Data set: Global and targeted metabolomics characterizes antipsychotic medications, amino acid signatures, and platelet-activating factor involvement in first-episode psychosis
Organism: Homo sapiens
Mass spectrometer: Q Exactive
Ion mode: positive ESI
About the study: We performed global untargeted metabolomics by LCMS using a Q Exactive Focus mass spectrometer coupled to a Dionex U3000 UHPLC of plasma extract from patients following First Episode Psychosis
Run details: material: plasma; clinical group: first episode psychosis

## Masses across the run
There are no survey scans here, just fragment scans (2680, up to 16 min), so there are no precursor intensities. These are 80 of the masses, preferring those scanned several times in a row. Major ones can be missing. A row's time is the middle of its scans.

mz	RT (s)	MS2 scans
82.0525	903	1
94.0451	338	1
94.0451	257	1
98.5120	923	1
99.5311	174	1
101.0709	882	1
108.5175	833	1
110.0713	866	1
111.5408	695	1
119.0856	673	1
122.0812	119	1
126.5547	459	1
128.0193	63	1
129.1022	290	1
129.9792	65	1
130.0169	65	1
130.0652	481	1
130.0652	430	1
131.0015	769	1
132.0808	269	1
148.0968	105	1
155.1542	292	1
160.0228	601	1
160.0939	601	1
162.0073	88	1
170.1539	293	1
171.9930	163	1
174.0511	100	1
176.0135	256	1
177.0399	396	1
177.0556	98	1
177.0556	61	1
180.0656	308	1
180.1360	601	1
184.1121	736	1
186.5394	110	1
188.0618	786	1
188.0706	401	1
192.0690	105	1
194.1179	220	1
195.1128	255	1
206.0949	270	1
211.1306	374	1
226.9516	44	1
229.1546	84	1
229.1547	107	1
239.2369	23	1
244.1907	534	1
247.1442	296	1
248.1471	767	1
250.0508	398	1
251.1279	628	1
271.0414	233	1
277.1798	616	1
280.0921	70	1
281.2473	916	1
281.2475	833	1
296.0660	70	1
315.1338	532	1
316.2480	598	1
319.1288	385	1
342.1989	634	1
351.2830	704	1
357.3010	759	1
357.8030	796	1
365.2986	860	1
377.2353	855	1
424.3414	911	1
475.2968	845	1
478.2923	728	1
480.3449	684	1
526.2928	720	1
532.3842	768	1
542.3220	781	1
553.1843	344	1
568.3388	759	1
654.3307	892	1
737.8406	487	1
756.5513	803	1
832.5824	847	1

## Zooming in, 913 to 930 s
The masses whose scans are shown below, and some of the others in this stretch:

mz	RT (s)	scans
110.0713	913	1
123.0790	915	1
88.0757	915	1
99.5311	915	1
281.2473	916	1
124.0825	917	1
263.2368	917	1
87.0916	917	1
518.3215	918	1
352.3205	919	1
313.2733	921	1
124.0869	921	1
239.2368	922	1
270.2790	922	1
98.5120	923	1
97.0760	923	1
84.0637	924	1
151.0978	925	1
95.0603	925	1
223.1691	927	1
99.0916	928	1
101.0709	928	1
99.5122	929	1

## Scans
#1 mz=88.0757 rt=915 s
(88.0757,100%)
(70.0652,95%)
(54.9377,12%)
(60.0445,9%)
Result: Fragments: 70.0652 C4H8N+, 60.0445 C2H6NO+. C4H10NO+; most likely C4H9NO as [M+H]+. No structure assigned.
Ranked candidates for C4H9NO [M+H]+:
- 2-(1-Aziridinyl)ethanol, OCCN1CC1, p=0.31
- 1-aminocyclobutan-1-ol, NC1(O)CCC1, p=0.07
- 2-aminobut-3-en-2-ol, C=CC(C)(N)O, p=0.07
- not listed, p=0.55

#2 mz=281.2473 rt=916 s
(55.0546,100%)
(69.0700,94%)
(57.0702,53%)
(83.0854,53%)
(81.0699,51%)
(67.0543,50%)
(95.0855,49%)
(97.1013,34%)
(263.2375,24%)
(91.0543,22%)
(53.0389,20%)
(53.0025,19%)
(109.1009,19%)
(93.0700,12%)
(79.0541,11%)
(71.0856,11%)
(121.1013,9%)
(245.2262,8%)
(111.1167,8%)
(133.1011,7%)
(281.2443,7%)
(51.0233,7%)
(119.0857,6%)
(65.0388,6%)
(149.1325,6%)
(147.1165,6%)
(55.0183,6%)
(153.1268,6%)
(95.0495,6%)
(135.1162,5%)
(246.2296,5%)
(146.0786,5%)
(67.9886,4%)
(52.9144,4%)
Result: Peaks explained: 69.0700 C5H9+, 57.0702 C4H9+, 55.0546 C4H7+. Ion formula C18H33O2+; adduct and structure open.

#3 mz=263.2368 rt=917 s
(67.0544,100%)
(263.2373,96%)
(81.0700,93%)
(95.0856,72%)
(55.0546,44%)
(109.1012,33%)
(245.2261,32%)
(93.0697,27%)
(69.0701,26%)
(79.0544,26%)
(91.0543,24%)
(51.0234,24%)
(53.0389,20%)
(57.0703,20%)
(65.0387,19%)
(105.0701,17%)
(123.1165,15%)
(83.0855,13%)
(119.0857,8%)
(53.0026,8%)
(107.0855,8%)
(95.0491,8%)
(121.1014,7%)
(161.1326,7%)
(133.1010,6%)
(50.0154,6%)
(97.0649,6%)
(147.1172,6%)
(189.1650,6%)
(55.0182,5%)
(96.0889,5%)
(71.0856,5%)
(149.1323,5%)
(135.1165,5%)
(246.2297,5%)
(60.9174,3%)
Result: Fragment formulas: 95.0856 C7H11+, 81.0700 C6H9+, 67.0544 C5H7+, 55.0546 C4H7+. Ion formula C18H31O+; adduct and structure open.

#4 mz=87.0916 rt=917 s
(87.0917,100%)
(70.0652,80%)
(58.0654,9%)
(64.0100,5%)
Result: Assigned ions: 70.0652 C4H8N+, 58.0654 C3H8N+. C4H11N2+; most likely C4H10N2 as [M+H]+. No structure assigned.
Ranked candidates for C4H10N2 [M+H]+:
- Piperazine, C1CNCCN1, p=0.39
- [(2S)-2-methylaziridin-1-yl]methanamine, CC1CN1CN, p=0.09
- (1-methylaziridin-2-yl)methanamine, CN1CC1CN, p=0.08
- not listed, p=0.44

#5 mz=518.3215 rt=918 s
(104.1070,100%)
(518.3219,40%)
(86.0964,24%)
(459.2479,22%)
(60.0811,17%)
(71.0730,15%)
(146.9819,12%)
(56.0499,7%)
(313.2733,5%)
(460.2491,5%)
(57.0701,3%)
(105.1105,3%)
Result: Peaks explained: 459.2479 C21H41NaO7P+, 104.1070 C5H14NO+, 86.0964 C5H12N+, 60.0811 C3H10N+. C24H50NO7P, seen as [M+Na]+: LPC 16:0.

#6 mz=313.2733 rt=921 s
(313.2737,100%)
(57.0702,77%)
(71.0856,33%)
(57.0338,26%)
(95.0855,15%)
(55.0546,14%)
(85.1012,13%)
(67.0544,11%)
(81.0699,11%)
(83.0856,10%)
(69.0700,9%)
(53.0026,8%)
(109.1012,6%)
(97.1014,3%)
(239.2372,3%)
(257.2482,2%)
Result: Assigned ions: 71.0856 C5H11+, 57.0702 C4H9+, 57.0338 C3H5O+. Ion formula C19H37O3+; adduct and structure open. Likely class: Glycerolipids.

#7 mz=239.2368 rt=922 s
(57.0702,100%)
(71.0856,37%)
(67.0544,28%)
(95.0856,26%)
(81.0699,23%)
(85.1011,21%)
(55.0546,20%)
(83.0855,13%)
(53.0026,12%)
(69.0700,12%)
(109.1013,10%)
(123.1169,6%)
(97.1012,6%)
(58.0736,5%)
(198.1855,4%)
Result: Fragment formulas: 95.0856 C7H11+, 85.1011 C6H13+, 81.0699 C6H9+, 71.0856 C5H11+, 67.0544 C5H7+, 57.0702 C4H9+. Ion formula C16H31O+; adduct and structure open. Likely class: Fatty Acyls.

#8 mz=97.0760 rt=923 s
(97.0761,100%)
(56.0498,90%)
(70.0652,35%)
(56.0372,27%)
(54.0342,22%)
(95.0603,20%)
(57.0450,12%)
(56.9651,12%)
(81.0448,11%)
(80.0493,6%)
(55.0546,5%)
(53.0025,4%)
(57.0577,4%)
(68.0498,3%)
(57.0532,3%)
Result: Fragments: 70.0652 C4H8N+, 56.0498 C3H6N+. Ion formula C5H9N2+; adduct and structure open.

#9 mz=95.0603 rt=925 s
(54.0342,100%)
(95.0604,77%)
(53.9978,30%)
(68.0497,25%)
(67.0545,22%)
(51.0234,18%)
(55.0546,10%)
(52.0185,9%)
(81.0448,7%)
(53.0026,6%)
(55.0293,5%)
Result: Assigned ions: 68.0497 C4H6N+, 54.0342 C3H4N+. Ion formula C5H7N2+; adduct and structure open.

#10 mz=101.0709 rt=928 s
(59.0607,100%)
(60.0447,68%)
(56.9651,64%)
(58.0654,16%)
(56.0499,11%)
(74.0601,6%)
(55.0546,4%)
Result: Fragments: 60.0447 C2H6NO+, 59.0607 C2H7N2+. Ion formula C4H9N2O+; adduct and structure open.

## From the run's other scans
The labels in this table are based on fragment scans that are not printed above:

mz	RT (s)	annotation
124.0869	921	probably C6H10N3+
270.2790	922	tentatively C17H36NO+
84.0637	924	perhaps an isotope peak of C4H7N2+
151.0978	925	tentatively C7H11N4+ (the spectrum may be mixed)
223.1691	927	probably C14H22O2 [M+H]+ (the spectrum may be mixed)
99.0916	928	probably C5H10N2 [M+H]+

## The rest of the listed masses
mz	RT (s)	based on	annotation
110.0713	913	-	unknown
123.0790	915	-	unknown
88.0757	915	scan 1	probably C4H9NO [M+H]+
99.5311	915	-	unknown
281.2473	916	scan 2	C18H33O2+
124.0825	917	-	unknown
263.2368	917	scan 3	C18H31O+
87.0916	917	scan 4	probably C4H10N2 [M+H]+
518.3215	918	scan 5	putatively LPC 16:0, C24H50NO7P [M+Na]+
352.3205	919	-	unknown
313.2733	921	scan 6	C19H37O3+
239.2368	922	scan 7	C16H31O+
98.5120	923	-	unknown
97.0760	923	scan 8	C5H9N2+
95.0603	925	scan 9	C5H7N2+
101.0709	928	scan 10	C4H9N2O+
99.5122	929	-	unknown